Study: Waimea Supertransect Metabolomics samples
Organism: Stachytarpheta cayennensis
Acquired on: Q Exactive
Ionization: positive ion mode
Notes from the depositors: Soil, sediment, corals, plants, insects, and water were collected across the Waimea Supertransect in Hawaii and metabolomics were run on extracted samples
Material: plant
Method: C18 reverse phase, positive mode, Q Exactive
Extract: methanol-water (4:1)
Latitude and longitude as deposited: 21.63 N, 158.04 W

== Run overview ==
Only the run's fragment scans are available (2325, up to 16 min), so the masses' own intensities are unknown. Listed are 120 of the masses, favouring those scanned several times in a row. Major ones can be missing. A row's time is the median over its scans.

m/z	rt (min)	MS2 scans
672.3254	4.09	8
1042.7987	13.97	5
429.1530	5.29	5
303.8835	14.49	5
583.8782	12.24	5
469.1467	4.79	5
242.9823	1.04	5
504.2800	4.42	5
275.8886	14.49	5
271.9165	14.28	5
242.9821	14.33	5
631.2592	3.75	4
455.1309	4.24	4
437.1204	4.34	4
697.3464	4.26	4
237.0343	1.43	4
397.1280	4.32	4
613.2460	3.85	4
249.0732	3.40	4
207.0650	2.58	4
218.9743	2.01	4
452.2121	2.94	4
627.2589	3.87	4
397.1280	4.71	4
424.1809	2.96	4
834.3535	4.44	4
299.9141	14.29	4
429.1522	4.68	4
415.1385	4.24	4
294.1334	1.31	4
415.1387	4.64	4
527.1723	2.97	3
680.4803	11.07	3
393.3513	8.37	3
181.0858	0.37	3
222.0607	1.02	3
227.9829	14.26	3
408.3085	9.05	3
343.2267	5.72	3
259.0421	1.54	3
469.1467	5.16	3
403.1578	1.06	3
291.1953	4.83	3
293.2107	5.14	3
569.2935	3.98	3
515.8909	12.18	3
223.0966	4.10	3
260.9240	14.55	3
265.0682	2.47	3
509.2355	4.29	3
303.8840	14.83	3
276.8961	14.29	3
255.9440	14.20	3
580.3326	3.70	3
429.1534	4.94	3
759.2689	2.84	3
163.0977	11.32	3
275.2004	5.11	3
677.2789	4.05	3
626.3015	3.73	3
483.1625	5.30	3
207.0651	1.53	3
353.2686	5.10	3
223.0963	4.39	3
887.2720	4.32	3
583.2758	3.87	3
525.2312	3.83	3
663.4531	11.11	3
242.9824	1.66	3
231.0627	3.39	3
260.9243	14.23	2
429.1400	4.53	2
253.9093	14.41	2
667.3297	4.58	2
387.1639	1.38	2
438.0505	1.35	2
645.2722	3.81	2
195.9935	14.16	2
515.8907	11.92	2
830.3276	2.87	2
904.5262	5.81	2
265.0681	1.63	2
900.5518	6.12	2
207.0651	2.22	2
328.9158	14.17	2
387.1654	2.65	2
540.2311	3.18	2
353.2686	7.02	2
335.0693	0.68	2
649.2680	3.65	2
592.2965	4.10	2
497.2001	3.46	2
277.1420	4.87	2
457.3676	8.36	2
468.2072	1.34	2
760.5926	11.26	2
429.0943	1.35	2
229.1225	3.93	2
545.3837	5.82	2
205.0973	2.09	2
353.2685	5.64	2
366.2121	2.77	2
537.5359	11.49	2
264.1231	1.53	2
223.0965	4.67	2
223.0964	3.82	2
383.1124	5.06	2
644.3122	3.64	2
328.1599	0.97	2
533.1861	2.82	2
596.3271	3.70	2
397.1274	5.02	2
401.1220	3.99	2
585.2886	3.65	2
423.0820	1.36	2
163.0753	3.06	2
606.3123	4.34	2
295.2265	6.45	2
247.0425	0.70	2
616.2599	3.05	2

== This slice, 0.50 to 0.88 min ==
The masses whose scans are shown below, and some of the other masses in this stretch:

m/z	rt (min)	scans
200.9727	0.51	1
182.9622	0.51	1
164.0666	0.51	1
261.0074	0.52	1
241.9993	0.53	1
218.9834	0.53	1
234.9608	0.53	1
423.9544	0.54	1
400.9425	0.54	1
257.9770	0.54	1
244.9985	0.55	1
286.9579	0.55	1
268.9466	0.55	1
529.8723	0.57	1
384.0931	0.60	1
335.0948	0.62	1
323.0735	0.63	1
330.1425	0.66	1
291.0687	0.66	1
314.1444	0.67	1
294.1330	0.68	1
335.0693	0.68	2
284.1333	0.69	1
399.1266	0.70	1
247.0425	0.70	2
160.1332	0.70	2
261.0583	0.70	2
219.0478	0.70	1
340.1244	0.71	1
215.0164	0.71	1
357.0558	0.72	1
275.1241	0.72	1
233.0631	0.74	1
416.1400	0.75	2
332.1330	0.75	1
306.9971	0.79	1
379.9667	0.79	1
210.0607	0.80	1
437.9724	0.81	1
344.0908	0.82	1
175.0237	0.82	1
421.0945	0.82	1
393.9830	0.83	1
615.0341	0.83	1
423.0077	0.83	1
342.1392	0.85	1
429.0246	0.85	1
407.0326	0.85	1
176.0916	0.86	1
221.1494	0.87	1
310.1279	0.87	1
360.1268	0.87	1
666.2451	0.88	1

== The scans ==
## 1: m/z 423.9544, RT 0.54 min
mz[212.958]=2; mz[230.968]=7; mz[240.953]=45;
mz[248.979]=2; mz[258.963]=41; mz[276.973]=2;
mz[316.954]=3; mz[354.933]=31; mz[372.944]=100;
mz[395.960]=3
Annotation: Reads as inorganic or metal-containing ion.

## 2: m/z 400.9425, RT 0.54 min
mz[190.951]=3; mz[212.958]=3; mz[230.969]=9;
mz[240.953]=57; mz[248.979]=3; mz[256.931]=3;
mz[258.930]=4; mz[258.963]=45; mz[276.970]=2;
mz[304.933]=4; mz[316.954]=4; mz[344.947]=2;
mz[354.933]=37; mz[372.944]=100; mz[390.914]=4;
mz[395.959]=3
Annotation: Reads as inorganic or metal-containing ion.

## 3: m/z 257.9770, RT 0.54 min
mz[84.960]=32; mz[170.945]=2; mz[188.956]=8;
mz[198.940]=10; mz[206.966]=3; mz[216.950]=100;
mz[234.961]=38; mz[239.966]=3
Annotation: Reads as inorganic or metal-containing ion.

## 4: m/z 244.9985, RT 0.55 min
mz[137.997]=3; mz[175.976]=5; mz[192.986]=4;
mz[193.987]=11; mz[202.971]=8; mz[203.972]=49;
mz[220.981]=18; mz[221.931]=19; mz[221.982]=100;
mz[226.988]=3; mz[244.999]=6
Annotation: Reads as inorganic or metal-containing ion.

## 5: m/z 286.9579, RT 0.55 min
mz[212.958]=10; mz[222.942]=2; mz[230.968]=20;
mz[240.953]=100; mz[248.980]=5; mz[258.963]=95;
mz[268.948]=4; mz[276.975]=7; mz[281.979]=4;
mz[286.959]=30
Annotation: Reads as inorganic or metal-containing ion.

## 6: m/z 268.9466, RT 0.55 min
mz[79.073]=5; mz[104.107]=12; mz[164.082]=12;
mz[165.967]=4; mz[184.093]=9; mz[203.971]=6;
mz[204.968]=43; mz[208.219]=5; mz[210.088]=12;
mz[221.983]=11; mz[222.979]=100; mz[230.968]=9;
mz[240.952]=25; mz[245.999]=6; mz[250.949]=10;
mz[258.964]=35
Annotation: Reads as inorganic or metal-containing ion.

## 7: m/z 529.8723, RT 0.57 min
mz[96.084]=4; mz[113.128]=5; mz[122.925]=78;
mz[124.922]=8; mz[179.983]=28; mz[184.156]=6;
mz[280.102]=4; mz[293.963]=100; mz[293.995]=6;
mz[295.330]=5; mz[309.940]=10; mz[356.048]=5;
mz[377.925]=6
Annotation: Reads as inorganic or metal-containing ion.

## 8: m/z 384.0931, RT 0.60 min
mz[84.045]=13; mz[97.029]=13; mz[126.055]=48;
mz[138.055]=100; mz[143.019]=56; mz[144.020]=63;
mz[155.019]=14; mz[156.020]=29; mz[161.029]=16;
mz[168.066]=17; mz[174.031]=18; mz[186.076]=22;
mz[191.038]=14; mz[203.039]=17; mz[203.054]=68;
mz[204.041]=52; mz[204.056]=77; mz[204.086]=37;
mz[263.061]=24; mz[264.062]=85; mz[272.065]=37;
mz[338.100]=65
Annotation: By mass alone: 168.066 C8H10NO3+, 138.055 C7H8NO2+, 126.055 C6H8NO2+, 97.029 C5H5O2+.

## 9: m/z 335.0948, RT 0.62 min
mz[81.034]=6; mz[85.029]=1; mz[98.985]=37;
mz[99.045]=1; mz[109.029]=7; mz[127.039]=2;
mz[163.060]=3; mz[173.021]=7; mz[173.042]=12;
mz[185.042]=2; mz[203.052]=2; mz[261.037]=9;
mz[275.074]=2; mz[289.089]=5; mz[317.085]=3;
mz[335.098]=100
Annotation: Losses from the precursor: CH2O2 to 289.089, C6H10O5 to 173.042. Ranked ion formulas (unconfirmed): C11H20NaO10+, score 0.75. The first would be C11H20O10 as [M+Na]+. If C11H20NaO10+: fragment formulas: 317.085 C11H18NaO9+, 289.089 C10H18NaO8+, 275.074 C9H16NaO8+, 203.052 C6H12NaO6+, 185.042 C6H10NaO5+, 173.042 C5H10NaO5+, 163.060 C6H11O5+, 127.039 C6H7O3+, 109.029 C6H5O2+, 85.029 C4H5O2+, 81.034 C5H5O+.

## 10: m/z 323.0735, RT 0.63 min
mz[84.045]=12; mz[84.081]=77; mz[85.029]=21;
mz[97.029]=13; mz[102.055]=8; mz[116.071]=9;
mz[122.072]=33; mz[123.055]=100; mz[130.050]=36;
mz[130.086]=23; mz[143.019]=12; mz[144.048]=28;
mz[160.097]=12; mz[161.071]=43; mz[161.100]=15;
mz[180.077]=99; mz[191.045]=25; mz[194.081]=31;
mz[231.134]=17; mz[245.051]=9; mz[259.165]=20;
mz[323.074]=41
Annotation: By mass alone: 160.097 C7H14NO3+, 130.086 C6H12NO2+, 130.050 C5H8NO3+, 123.055 C6H7N2O+, 122.072 C6H8N3+, 116.071 C5H10NO2+, 102.055 C4H8NO2+, 97.029 C5H5O2+, 84.045 C4H6NO+.

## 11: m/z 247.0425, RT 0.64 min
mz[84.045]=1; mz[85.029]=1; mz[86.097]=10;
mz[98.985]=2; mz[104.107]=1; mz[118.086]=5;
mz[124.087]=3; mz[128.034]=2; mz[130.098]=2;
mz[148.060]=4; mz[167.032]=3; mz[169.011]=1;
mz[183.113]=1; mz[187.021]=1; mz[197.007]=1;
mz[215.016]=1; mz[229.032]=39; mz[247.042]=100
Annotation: Losses from the precursor: H2O to 229.032.

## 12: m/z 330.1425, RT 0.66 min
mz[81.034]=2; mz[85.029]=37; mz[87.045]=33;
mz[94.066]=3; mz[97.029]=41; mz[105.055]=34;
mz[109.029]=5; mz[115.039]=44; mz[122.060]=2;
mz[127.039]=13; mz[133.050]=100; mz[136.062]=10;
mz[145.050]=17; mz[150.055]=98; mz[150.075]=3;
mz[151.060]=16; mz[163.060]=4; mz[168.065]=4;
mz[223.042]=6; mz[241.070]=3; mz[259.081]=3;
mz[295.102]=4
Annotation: By mass alone: 145.050 C6H9O4+, 136.062 C5H6N5+, 133.050 C5H9O4+, 127.039 C6H7O3+, 115.039 C5H7O3+, 105.055 C4H9O3+, 97.029 C5H5O2+, 87.045 C4H7O2+, 85.029 C4H5O2+.

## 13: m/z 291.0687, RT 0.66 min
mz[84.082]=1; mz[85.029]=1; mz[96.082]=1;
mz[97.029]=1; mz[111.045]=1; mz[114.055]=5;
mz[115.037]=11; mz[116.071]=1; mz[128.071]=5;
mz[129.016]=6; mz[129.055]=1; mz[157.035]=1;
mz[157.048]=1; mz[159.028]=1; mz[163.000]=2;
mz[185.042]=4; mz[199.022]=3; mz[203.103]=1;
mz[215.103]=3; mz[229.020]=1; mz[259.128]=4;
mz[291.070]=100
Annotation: Losses from the precursor: C6H10O5 to 129.016, C6H8O6 to 115.037. By mass alone: 129.055 C6H9O3+, 128.071 C6H10NO2+, 114.055 C5H8NO2+.

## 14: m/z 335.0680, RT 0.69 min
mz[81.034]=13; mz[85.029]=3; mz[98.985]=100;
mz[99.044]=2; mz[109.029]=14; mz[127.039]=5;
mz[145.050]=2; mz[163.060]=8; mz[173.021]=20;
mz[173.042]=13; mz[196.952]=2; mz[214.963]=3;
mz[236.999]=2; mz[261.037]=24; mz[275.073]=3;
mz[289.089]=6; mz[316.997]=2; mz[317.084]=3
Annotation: By mass alone: 109.029 C6H5O2+.

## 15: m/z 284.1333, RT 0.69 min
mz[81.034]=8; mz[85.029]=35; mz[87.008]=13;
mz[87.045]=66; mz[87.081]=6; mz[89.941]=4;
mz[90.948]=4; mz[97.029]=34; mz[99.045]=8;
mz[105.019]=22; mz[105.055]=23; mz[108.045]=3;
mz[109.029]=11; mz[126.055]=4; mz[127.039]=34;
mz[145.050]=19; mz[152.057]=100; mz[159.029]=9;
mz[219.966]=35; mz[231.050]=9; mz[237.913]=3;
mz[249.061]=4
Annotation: Ion formula probably C10H22NO8+. A better scan would help confirm this.
Annotated peaks: m/z 81.034 C5H5O+ | m/z 85.029 C4H5O2+ | m/z 87.008 C3H3O3+ | m/z 87.045 C4H7O2+ loss of C6H15NO6 | m/z 87.081 C5H11O+ loss of C5H11NO7 | m/z 97.029 C5H5O2+ | m/z 99.045 C5H7O2+ | m/z 105.019 C3H5O4+ loss of C7H17NO4 | m/z 105.055 C4H9O3+ loss of C6H13NO5 | m/z 109.029 C6H5O2+ | m/z 127.039 C6H7O3+ | m/z 145.050 C6H9O4+

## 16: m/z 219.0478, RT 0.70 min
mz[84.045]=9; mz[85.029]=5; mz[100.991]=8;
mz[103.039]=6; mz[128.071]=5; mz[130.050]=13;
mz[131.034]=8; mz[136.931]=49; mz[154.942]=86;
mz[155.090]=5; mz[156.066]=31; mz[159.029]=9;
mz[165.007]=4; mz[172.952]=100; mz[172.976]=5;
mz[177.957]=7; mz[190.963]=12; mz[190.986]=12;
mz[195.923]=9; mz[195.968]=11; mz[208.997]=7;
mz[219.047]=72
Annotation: Reads as inorganic or metal-containing ion.

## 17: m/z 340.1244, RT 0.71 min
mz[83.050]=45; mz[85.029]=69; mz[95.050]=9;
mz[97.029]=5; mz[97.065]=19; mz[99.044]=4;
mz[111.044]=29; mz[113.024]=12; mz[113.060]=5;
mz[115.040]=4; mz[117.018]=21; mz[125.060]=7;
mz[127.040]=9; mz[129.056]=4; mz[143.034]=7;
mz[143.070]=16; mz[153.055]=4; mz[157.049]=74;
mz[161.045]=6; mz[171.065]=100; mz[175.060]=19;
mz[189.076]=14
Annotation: Ion C12H22NO10+, likely [M+NH4]+ of C12H18O10; structure open.
Annotated peaks: m/z 83.050 C5H7O+ | m/z 85.029 C4H5O2+ | m/z 95.050 C6H7O+ | m/z 97.029 C5H5O2+ | m/z 97.065 C6H9O+ | m/z 99.044 C5H7O2+ | m/z 111.044 C6H7O2+ | m/z 113.024 C5H5O3+ | m/z 113.060 C6H9O2+ | m/z 117.018 C4H5O4+ | m/z 125.060 C7H9O2+ | m/z 127.040 C6H7O3+ | m/z 143.034 C6H7O4+ loss of C6H15NO6 | m/z 143.070 C7H11O3+ loss of C5H11NO7 | m/z 157.049 C7H9O4+ loss of C5H13NO6 | m/z 161.045 C6H9O5+ loss of C6H13NO5 | m/z 171.065 C8H11O4+ loss of C4H11NO6 | m/z 175.060 C7H11O5+ loss of C5H11NO5 | m/z 189.076 C8H13O5+ loss of C4H9NO5
Chance of each structure for C12H18O10 [M+NH4]+: Lepidimoic acid, CC1OC(O)C(OC2OC(C(=O)O)=CC(O)C2O)C(O)C1O, p=0.17 | CC(O)C(O)C(O)C(C=O)OC1OC(C(=O)O)=CC(O)C1O, p=0.03 | other, p=0.80

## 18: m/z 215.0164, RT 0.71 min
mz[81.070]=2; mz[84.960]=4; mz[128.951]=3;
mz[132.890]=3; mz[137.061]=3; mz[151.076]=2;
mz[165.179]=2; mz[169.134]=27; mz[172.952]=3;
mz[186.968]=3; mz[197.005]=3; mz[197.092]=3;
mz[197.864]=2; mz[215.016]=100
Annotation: The ion is C6H8NaO7+. A better scan would help confirm this.

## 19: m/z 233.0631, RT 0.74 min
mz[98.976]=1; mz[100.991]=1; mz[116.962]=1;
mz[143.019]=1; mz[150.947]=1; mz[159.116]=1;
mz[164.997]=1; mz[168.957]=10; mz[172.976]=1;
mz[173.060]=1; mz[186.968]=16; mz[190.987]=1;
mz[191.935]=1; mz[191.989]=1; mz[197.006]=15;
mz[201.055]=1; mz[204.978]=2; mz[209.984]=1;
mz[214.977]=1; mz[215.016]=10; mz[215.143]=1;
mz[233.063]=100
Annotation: Ion formula probably C7H14NaO7+. Another ion of the same compound would help confirm this.

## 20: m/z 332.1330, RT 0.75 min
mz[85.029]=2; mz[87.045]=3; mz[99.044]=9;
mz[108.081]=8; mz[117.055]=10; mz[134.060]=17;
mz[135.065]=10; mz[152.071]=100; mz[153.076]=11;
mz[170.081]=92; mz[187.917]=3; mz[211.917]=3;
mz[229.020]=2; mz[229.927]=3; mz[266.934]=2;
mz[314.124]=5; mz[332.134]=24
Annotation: [M+H]+ of C14H21NO8; a weak lead is Pyridoxine + O-Hex, Cc1ncc(COC2OC(CO)C(O)C(O)C2O)c(CO)c1O or something close to it.
Annotated peaks: m/z 99.044 C5H7O2+ | m/z 108.081 C7H10N+ | m/z 117.055 C5H9O3+ | m/z 134.060 C8H8NO+ loss of C6H14O7 | m/z 135.065 C5H11O4+ loss of C9H11NO4 | m/z 152.071 C8H10NO2+ loss of C6H12O6 | m/z 170.081 C8H12NO3+ loss of C6H10O5 | m/z 314.124 C14H20NO7+ loss of H2O | m/z 332.134 C14H22NO8+ precursor
Chance of each structure for C14H21NO8 [M+H]+: Pyridoxine + O-Hex, Cc1ncc(COC2OC(CO)C(O)C(O)C2O)c(CO)c1O, p=0.25 | other, p=0.75

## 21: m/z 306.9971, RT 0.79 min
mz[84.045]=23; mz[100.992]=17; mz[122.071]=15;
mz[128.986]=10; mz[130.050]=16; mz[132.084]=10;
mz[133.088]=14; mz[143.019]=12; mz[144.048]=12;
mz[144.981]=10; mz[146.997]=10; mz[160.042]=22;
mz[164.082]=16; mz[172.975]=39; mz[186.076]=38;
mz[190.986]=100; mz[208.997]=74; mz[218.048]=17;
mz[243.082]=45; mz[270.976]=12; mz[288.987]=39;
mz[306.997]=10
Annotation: Reads as metal adduct ion.

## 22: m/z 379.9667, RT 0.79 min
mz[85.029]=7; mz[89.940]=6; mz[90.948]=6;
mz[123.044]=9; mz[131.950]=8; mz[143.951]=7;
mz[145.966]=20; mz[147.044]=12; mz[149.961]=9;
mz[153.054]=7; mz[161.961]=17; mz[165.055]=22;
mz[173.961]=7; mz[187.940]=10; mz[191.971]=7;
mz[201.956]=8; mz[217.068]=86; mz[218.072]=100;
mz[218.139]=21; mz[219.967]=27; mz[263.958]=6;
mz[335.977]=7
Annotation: Reads as iron adduct ion (FeC7H15NO11Cl+).

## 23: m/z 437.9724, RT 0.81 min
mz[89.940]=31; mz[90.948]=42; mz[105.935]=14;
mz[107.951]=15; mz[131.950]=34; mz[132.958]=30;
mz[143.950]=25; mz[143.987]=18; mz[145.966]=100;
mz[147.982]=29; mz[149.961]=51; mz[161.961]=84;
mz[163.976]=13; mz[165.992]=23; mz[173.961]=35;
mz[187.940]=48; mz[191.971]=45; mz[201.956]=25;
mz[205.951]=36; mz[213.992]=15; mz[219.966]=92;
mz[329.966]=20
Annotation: Reads as inorganic or metal-containing ion.

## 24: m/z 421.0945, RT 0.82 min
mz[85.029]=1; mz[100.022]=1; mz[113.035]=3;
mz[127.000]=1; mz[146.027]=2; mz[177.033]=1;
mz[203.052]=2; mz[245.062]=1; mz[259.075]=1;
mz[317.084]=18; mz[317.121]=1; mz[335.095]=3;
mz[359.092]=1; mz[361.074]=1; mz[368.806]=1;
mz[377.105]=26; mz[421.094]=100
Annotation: Ion C14H22NaO13+, likely [M+Na]+ of C14H22O13; structure open.
Annotated peaks: m/z 203.052 C6H12NaO6+ | m/z 317.084 C11H18NaO9+ loss of C3H4O4 | m/z 335.095 C11H20NaO10+ loss of C3H2O3 | m/z 377.105 C13H22NaO11+ loss of CO2 | m/z 421.094 C14H22NaO13+ precursor

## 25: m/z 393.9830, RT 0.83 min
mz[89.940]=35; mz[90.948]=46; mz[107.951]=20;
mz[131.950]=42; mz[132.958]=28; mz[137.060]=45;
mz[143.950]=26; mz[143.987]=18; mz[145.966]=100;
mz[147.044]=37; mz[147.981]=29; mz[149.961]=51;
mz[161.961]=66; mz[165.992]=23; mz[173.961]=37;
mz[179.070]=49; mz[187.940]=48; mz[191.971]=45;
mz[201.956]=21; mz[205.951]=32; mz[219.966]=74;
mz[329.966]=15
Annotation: Reads as inorganic or metal-containing ion.

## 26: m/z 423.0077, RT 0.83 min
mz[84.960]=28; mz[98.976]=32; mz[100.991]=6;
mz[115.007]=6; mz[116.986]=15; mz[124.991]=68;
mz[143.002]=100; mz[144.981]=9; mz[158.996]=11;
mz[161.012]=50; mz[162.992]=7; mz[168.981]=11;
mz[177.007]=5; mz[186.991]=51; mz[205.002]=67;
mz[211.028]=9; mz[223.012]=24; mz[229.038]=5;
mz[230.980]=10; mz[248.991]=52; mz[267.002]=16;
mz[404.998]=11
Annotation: Reads as calcium adduct ion (CaC13H14NO11Na+).

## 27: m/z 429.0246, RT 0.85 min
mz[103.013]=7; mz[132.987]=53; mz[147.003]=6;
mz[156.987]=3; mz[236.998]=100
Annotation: Ranked ion formulas (unconfirmed): C13H18O12PS+, score 0.50.

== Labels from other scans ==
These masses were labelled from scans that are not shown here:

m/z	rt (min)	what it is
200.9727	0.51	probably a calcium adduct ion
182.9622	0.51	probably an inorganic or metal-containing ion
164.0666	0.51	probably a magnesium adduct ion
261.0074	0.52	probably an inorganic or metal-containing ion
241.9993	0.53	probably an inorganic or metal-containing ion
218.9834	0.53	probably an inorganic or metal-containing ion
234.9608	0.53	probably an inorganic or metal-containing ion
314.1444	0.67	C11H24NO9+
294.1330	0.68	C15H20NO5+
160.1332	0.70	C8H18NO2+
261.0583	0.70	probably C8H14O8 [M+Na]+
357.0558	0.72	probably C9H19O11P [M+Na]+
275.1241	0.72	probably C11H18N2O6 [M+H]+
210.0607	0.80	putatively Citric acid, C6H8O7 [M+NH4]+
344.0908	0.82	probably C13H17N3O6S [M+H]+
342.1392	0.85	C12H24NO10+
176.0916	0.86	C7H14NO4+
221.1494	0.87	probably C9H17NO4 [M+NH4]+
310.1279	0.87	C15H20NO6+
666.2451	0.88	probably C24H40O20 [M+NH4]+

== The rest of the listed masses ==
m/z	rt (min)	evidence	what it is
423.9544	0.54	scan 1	probably an inorganic or metal-containing ion
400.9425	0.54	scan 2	probably an inorganic or metal-containing ion
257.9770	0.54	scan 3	probably an inorganic or metal-containing ion
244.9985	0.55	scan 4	probably an inorganic or metal-containing ion
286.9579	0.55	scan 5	probably an inorganic or metal-containing ion
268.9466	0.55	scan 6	probably an inorganic or metal-containing ion
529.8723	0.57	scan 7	probably an inorganic or metal-containing ion
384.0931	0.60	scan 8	unknown
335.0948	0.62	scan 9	unknown
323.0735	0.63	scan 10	unknown
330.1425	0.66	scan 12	unknown
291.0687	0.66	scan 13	unknown
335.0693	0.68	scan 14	unknown
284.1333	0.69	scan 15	tentatively C10H22NO8+
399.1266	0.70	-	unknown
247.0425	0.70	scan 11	unknown
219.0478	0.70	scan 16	probably an inorganic or metal-containing ion
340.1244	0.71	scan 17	probably C12H18O10 [M+NH4]+
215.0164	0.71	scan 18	probably C6H8NaO7+
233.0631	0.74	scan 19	tentatively C7H14NaO7+
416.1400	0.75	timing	probably [M+NH4]+ of the molecule that gives 421.0945 (C14H22O13)
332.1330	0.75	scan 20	tentatively Pyridoxine + O-Hex or an isomer, C14H21NO8 [M+H]+
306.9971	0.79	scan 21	probably a metal adduct ion
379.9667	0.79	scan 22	probably an iron adduct ion
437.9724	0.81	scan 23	probably an inorganic or metal-containing ion
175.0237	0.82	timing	probably [M+H-H2O]+ of the molecule that gives 210.0607 (putatively Citric acid)
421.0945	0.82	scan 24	probably C14H22O13 [M+Na]+
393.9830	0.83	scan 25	probably an inorganic or metal-containing ion
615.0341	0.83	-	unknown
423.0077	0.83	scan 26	probably a calcium adduct ion
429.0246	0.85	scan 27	unknown
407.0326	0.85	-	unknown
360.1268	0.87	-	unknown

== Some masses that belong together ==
- At 0.80 min, 2 masses probably come from one molecule, putatively Citric acid (C6H8O7): 210.0607 [M+NH4]+ and 175.0237 [M+H-H2O]+.
- At 0.82 min, 2 masses probably come from one molecule, C14H22O13: 421.0945 [M+Na]+ and 416.1400 [M+NH4]+.